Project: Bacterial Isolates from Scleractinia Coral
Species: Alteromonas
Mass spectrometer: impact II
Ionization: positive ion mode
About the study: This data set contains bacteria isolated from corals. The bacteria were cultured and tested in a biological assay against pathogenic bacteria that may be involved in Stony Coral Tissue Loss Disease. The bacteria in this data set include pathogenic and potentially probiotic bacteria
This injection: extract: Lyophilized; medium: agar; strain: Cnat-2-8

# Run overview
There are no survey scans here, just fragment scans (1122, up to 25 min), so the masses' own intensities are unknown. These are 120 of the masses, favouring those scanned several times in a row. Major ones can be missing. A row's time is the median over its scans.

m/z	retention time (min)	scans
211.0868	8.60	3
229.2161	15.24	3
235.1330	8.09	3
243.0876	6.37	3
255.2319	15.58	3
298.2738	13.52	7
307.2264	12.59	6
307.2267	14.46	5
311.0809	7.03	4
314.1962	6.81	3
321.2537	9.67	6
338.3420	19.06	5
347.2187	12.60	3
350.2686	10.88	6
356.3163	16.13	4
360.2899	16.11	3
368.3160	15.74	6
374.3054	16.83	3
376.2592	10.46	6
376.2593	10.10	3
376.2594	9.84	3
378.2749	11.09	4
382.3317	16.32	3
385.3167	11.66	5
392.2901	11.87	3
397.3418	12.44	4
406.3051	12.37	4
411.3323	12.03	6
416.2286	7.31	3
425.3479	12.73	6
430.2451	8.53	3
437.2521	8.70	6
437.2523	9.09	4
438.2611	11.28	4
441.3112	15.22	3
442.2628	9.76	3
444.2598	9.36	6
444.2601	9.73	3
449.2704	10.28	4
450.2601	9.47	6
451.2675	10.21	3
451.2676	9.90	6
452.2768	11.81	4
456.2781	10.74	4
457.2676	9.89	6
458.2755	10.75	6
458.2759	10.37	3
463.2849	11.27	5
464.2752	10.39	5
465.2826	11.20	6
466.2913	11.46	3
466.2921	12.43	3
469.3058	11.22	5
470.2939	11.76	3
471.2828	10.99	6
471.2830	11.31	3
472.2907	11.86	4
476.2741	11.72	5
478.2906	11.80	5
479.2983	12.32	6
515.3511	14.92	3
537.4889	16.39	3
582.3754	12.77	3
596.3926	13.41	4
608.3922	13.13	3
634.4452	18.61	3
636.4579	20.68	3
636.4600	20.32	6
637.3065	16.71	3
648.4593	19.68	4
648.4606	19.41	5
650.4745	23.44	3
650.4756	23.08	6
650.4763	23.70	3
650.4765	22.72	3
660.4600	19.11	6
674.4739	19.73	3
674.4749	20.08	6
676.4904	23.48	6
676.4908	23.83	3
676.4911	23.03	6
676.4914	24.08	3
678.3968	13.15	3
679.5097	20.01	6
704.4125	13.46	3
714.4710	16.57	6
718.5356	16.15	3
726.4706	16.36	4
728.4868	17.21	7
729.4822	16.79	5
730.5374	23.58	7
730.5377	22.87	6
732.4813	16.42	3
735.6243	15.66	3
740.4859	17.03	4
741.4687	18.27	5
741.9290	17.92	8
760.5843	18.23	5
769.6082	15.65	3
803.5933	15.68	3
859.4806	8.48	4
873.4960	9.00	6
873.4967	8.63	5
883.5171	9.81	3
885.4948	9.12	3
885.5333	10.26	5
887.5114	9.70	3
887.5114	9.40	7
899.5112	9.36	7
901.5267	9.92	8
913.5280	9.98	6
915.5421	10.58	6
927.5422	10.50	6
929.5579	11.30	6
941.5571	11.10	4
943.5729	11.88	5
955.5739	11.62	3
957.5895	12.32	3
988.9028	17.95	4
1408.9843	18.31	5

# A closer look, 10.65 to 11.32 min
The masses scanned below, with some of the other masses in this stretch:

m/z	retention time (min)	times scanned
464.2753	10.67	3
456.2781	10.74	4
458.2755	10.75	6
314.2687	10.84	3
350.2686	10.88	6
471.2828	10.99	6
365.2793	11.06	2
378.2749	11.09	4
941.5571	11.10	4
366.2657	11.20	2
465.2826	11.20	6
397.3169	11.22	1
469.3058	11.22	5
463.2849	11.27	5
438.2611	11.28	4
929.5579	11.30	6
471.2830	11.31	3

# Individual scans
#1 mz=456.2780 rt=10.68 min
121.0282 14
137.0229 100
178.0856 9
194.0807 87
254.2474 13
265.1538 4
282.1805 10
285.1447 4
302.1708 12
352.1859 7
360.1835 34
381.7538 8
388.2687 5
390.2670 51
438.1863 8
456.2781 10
Ranked ion formulas (unconfirmed): C24H42NO5S+, score 0.81. If C24H42NO5S+: assigned ions: 390.2670 C20H40NO4S+, 360.1835 C17H30NO5S+, 254.2474 C16H32NO+, 194.0807 C10H12NO3+, 178.0856 C10H12NO2+, 137.0229 C7H5O3+, 121.0282 C7H5O2+.

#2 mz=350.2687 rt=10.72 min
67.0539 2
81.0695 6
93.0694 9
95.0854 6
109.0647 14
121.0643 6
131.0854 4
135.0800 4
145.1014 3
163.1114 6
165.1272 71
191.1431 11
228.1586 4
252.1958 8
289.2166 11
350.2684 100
Ion formula C21H36NO3+; adduct and structure open.
Assigned peaks: 81.0695 C6H9+; 93.0694 C7H9+; 95.0854 C7H11+; 109.0647 C7H9O+; 121.0643 C8H9O+; 131.0854 C10H11+; 135.0800 C9H11O+; 145.1014 C11H13+; 163.1114 C11H15O+; 165.1272 C11H17O+; 191.1431 C13H19O+; 228.1586 C12H22NO3+; 252.1958 C15H26NO2+ (C6H10O lost); 289.2166 C19H29O2+ (C2H7NO lost); 350.2684 C21H36NO3+ (precursor)

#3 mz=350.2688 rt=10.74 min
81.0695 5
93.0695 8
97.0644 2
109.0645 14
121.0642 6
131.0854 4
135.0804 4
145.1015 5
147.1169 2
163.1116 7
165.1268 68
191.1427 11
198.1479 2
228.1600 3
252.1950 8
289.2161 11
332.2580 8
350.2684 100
Ion formula C21H36NO3+; adduct and structure open.
Assigned peaks: 81.0695 C6H9+; 93.0695 C7H9+; 109.0645 C7H9O+; 121.0642 C8H9O+; 131.0854 C10H11+; 135.0804 C9H11O+; 145.1015 C11H13+; 163.1116 C11H15O+; 165.1268 C11H17O+; 191.1427 C13H19O+; 228.1600 C12H22NO3+; 252.1950 C15H26NO2+ (C6H10O lost); 289.2161 C19H29O2+ (C2H7NO lost); 332.2580 C21H34NO2+ (H2O lost); 350.2684 C21H36NO3+ (precursor)

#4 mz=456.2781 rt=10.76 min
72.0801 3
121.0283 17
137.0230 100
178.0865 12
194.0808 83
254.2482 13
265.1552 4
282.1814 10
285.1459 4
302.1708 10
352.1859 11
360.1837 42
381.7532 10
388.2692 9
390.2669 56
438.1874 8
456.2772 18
Ranked ion formulas (unconfirmed): C24H42NO5S+, score 0.79. If C24H42NO5S+: assigned product ions: 390.2669 C20H40NO4S+, 360.1837 C17H30NO5S+, 254.2482 C16H32NO+, 194.0808 C10H12NO3+, 178.0865 C10H12NO2+, 137.0230 C7H5O3+, 121.0283 C7H5O2+.

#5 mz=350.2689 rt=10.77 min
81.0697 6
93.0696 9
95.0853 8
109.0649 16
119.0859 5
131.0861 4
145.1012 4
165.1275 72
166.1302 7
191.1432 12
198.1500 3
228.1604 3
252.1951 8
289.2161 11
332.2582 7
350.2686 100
Ion formula C21H36NO3+; adduct and structure open.
Assigned peaks: 81.0697 C6H9+; 93.0696 C7H9+; 95.0853 C7H11+; 109.0649 C7H9O+; 119.0859 C9H11+; 131.0861 C10H11+; 145.1012 C11H13+; 165.1275 C11H17O+; 191.1432 C13H19O+; 252.1951 C15H26NO2+ (C6H10O lost); 289.2161 C19H29O2+ (C2H7NO lost); 332.2582 C21H34NO2+ (H2O lost); 350.2686 C21H36NO3+ (precursor)

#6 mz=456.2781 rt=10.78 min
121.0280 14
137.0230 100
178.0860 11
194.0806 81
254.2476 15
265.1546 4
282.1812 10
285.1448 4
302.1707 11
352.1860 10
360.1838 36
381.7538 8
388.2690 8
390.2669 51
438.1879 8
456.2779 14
Ranked ion formulas (unconfirmed): C24H42NO5S+, score 0.80. If C24H42NO5S+: assigned product ions: 390.2669 C20H40NO4S+, 360.1838 C17H30NO5S+, 254.2476 C16H32NO+, 194.0806 C10H12NO3+, 178.0860 C10H12NO2+, 137.0230 C7H5O3+, 121.0280 C7H5O2+.

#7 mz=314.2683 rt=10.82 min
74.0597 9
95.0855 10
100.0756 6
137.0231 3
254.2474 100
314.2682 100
Ion formula C18H36NO3+; adduct and structure open.
Assigned peaks: 74.0597 C3H8NO+; 95.0855 C7H11+; 100.0756 C5H10NO+; 254.2474 C16H32NO+ (C2H4O2 lost); 314.2682 C18H36NO3+ (precursor)

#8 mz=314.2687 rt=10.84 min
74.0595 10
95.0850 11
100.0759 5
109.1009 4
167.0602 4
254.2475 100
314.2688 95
Ion formula C18H36NO3+; adduct and structure open.
Assigned peaks: 74.0595 C3H8NO+; 95.0850 C7H11+; 100.0759 C5H10NO+; 109.1009 C8H13+; 254.2475 C16H32NO+ (C2H4O2 lost); 314.2688 C18H36NO3+ (precursor)

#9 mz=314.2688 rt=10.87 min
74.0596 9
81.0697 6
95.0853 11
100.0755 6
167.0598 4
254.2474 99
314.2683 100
Ion formula C18H36NO3+; adduct and structure open.
Assigned peaks: 74.0596 C3H8NO+; 81.0697 C6H9+; 95.0853 C7H11+; 100.0755 C5H10NO+; 254.2474 C16H32NO+ (C2H4O2 lost); 314.2683 C18H36NO3+ (precursor)

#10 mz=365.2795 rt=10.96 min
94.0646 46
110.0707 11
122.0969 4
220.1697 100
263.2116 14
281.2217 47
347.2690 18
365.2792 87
Best ion formula, uncertain: C21H37N2O3+.
Assigned peaks: 94.0646 C6H8N+; 122.0969 C8H12N+; 220.1697 C14H22NO+; 263.2116 C16H27N2O+; 281.2217 C16H29N2O2+ (C5H8O lost); 347.2690 C21H35N2O2+ (H2O lost); 365.2792 C21H37N2O3+ (precursor)
Ranked candidates for C21H36N2O3 [M+H]+: CCC12CN(C(=O)CC(C)C)CC(CC)(CN(C(=O)CC(C)C)C1)C2=O: 0.28; none of these: 0.72

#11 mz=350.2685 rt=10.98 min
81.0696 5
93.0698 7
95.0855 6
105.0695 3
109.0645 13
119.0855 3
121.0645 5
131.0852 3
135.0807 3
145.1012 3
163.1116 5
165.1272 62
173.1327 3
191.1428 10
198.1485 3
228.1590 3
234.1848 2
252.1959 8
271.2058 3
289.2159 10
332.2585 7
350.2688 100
Ion formula C21H36NO3+; adduct and structure open.
Assigned peaks: 81.0696 C6H9+; 93.0698 C7H9+; 95.0855 C7H11+; 105.0695 C8H9+; 109.0645 C7H9O+; 119.0855 C9H11+; 121.0645 C8H9O+; 131.0852 C10H11+; 135.0807 C9H11O+; 145.1012 C11H13+; 163.1116 C11H15O+; 165.1272 C11H17O+; 173.1327 C13H17+; 191.1428 C13H19O+; 198.1485 C11H20NO2+; 228.1590 C12H22NO3+; 252.1959 C15H26NO2+ (C6H10O lost); 271.2058 C19H27O+; 289.2159 C19H29O2+ (C2H7NO lost); 332.2585 C21H34NO2+ (H2O lost); 350.2688 C21H36NO3+ (precursor)

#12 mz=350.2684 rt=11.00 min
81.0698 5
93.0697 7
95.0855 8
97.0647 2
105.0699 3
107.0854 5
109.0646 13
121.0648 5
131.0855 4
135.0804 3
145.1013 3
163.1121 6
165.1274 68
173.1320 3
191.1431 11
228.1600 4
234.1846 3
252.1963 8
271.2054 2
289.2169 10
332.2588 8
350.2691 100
Ion formula C21H36NO3+; adduct and structure open.
Assigned peaks: 81.0698 C6H9+; 93.0697 C7H9+; 95.0855 C7H11+; 105.0699 C8H9+; 107.0854 C8H11+; 109.0646 C7H9O+; 121.0648 C8H9O+; 131.0855 C10H11+; 145.1013 C11H13+; 163.1121 C11H15O+; 165.1274 C11H17O+; 173.1320 C13H17+; 191.1431 C13H19O+; 228.1600 C12H22NO3+; 252.1963 C15H26NO2+ (C6H10O lost); 332.2588 C21H34NO2+ (H2O lost); 350.2691 C21H36NO3+ (precursor)

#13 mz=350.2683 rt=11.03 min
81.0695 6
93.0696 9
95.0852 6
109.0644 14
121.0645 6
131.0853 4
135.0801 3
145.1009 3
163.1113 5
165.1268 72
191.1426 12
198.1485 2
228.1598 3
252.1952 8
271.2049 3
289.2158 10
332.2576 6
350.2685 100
Ion formula C21H36NO3+; adduct and structure open.
Assigned peaks: 81.0695 C6H9+; 93.0696 C7H9+; 95.0852 C7H11+; 109.0644 C7H9O+; 121.0645 C8H9O+; 131.0853 C10H11+; 135.0801 C9H11O+; 145.1009 C11H13+; 163.1113 C11H15O+; 165.1268 C11H17O+; 191.1426 C13H19O+; 228.1598 C12H22NO3+; 252.1952 C15H26NO2+ (C6H10O lost); 289.2158 C19H29O2+ (C2H7NO lost); 332.2576 C21H34NO2+ (H2O lost); 350.2685 C21H36NO3+ (precursor)

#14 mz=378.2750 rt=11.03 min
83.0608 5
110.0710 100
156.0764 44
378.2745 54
Ion C21H36N3O3+, likely [M+H]+ of C21H35N3O3; structure open. Class: Carboxylic acids and derivatives.
Assigned peaks: 83.0608 C4H7N2+; 110.0710 C5H8N3+; 156.0764 C6H10N3O2+; 378.2745 C21H36N3O3+ (precursor)

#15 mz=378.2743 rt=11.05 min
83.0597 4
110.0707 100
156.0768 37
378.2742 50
Ion C21H36N3O3+, likely [M+H]+ of C21H35N3O3; structure open. Class: Carboxylic acids and derivatives.
Assigned peaks: 83.0597 C4H7N2+; 110.0707 C5H8N3+; 156.0768 C6H10N3O2+; 378.2742 C21H36N3O3+ (precursor)

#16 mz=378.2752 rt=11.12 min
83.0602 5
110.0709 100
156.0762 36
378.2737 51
Ion C21H36N3O3+, likely [M+H]+ of C21H35N3O3; structure open. Class: Carboxylic acids and derivatives.
Assigned peaks: 83.0602 C4H7N2+; 110.0709 C5H8N3+; 156.0762 C6H10N3O2+; 378.2737 C21H36N3O3+ (precursor)

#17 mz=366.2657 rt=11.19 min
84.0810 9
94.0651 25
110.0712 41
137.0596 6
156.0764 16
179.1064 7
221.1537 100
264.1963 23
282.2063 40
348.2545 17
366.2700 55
Mass differences fit H2O to 348.2545. Fragments with one fitting formula: 156.0764 C6H10N3O2+, 137.0596 C8H9O2+, 110.0712 C5H8N3+, 94.0651 C6H8N+, 84.0810 C5H10N+. Commonly read as 110.0712 (histidine immonium), though other structures fit.

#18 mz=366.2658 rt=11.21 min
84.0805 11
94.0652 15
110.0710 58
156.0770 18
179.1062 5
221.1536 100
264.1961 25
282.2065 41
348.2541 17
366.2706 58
Mass differences fit H2O to 348.2541. Fragments with one fitting formula: 110.0710 C5H8N3+, 94.0652 C6H8N+, 84.0805 C5H10N+. Commonly read as 110.0710 (histidine immonium), though other structures fit.

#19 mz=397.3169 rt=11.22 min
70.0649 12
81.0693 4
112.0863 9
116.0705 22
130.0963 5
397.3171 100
Ion C21H41N4O3+, likely [M+H]+ of C21H40N4O3; structure open.
Assigned peaks: 70.0649 C4H8N+; 81.0693 C6H9+; 112.0863 C5H10N3+; 116.0705 C5H10NO2+; 397.3171 C21H41N4O3+ (precursor)

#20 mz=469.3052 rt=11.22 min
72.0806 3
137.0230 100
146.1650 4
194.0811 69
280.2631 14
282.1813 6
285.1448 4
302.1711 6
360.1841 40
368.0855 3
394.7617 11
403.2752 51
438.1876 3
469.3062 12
Ranked ion formulas (unconfirmed): C28H41N2O4+, score 0.53. If right, neutral C28H40N2O4, [M+H]+. If C28H41N2O4+: assigned ions: 403.2752 C27H35N2O+, 280.2631 C18H34NO+, 194.0811 C10H12NO3+, 137.0230 C7H5O3+.

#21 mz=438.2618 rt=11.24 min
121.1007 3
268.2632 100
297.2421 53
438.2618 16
Ion C20H41NO7P+, likely [M+H]+ of C20H40NO7P; structure open. Class: Glycerophospholipids. A better scan would help confirm this.
Assigned peaks: 268.2632 C17H34NO+; 297.2421 C18H33O3+; 438.2618 C20H41NO7P+ (precursor)

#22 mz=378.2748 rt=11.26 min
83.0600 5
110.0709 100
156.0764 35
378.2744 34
Ion C21H36N3O3+, likely [M+H]+ of C21H35N3O3; structure open.
Assigned peaks: 83.0600 C4H7N2+; 110.0709 C5H8N3+; 156.0764 C6H10N3O2+; 378.2744 C21H36N3O3+ (precursor)

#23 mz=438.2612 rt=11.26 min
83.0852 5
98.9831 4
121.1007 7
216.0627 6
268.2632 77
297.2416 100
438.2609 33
lysophosphatidylethanolamine; LPE 15:1; C20H40NO7P; [M+H]+.
Assigned peaks: 83.0852 C6H11+; 121.1007 C9H13+; 216.0627 C5H15NO6P+; 268.2632 C17H34NO+; 297.2416 C18H33O3+; 438.2609 C20H41NO7P+ (precursor)

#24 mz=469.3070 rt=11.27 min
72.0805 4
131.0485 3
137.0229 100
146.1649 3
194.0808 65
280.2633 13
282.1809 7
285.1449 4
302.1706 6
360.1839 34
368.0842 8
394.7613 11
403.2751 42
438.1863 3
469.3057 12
Ranked ion formulas (unconfirmed): C28H41N2O4+, score 0.22.

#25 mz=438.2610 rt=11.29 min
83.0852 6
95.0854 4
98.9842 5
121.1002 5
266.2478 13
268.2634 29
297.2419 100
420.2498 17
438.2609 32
LPE 15:1, C20H40NO7P, [M+H]+; lysophosphatidylethanolamine by its class-specific fragments.
Assigned peaks: 83.0852 C6H11+; 98.9842 H4O4P+; 121.1002 C9H13+; 266.2478 C17H32NO+; 268.2634 C17H34NO+; 297.2419 C18H33O3+; 420.2498 C20H39NO6P+ (H2O lost); 438.2609 C20H41NO7P+ (precursor)

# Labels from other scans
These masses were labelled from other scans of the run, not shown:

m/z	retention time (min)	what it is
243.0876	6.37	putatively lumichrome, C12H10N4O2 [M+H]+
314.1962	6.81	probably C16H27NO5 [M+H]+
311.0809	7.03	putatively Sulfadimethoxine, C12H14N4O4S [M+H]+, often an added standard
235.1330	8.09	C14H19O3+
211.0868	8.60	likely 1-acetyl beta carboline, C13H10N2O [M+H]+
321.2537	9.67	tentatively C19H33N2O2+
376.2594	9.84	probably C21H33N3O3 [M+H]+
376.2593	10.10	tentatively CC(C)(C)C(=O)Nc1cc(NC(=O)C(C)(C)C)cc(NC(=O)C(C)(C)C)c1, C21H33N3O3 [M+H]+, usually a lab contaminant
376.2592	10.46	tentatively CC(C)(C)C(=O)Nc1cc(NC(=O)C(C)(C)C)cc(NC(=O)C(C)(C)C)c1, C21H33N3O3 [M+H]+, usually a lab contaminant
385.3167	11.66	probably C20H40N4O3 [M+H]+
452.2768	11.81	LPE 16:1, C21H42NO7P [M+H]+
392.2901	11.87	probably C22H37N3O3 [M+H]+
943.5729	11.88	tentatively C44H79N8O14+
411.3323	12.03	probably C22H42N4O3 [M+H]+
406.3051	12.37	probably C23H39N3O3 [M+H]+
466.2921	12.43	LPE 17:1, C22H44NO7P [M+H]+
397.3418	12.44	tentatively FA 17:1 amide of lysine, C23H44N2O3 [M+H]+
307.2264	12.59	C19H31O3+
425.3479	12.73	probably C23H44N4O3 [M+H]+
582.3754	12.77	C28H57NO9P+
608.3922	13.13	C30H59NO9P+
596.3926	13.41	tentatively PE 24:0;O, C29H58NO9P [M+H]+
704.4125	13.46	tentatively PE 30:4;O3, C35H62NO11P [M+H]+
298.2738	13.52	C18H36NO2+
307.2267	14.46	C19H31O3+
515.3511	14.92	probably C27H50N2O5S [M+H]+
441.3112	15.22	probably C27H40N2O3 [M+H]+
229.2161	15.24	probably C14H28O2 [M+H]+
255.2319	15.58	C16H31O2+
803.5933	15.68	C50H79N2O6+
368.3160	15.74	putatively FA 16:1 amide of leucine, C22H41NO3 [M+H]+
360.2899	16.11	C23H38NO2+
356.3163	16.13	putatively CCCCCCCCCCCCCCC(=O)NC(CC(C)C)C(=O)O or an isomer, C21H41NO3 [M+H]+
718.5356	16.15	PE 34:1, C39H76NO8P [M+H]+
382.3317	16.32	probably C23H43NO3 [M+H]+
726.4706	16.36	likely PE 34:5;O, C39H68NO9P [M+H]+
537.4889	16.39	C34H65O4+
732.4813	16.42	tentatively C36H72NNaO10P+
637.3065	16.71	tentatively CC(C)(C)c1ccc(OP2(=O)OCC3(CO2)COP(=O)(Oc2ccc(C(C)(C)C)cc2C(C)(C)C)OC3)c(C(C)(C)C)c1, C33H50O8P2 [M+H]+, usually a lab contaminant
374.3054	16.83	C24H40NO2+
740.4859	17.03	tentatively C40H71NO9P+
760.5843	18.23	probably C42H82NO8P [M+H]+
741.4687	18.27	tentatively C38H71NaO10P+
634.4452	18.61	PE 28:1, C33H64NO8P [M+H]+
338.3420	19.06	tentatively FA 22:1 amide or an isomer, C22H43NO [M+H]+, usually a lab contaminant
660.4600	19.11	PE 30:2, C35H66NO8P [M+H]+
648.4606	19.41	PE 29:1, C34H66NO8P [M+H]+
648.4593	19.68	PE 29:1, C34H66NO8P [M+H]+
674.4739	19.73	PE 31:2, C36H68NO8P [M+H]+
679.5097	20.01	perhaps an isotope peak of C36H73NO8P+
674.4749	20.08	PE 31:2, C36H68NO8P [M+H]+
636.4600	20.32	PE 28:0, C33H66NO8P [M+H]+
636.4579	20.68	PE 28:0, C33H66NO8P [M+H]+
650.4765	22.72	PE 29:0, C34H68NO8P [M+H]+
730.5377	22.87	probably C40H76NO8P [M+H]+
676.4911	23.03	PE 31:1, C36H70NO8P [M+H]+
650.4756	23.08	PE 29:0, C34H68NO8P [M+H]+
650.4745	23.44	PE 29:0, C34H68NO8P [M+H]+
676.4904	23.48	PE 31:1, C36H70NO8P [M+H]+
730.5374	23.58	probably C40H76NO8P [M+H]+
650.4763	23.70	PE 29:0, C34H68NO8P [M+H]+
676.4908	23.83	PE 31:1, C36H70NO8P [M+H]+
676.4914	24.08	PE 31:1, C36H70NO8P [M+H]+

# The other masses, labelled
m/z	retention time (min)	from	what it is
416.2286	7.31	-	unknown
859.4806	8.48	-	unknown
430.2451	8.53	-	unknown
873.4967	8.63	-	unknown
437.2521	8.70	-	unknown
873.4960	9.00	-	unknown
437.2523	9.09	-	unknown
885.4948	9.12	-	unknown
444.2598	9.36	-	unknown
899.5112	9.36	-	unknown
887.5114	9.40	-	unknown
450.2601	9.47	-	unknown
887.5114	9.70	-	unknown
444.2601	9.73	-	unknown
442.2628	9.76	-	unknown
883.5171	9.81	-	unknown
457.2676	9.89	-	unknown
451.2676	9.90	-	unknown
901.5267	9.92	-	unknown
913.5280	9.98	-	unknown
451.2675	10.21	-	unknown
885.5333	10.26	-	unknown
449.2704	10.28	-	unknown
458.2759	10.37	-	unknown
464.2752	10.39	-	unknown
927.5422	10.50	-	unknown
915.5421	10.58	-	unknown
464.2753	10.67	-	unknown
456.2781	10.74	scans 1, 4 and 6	unknown
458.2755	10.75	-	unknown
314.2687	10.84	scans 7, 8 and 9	C18H36NO3+
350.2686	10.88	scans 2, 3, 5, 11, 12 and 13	C21H36NO3+
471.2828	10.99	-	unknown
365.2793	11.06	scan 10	tentatively C21H37N2O3+
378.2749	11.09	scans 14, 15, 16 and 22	probably C21H35N3O3 [M+H]+
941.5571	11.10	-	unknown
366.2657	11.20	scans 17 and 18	unknown
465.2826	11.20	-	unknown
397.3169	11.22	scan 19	probably C21H40N4O3 [M+H]+
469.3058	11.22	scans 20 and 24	unknown
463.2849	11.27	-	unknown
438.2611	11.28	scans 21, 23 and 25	LPE 15:1, C20H40NO7P [M+H]+
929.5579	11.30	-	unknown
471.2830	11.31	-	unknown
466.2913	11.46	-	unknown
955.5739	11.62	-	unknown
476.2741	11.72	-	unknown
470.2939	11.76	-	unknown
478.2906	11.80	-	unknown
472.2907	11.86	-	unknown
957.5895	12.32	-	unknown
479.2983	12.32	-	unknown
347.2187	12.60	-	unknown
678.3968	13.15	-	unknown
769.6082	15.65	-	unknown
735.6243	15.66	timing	probably [2M+H]+ of the molecule that gives 368.3160 (putatively FA 16:1 amide of leucine)
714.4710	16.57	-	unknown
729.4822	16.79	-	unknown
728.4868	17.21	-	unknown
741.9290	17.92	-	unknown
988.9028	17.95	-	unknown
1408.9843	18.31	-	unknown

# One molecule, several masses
- At 15.74 min, 2 masses probably come from one molecule, putatively FA 16:1 amide of leucine (C22H41NO3): 368.3160 [M+H]+ and 735.6243 [2M+H]+.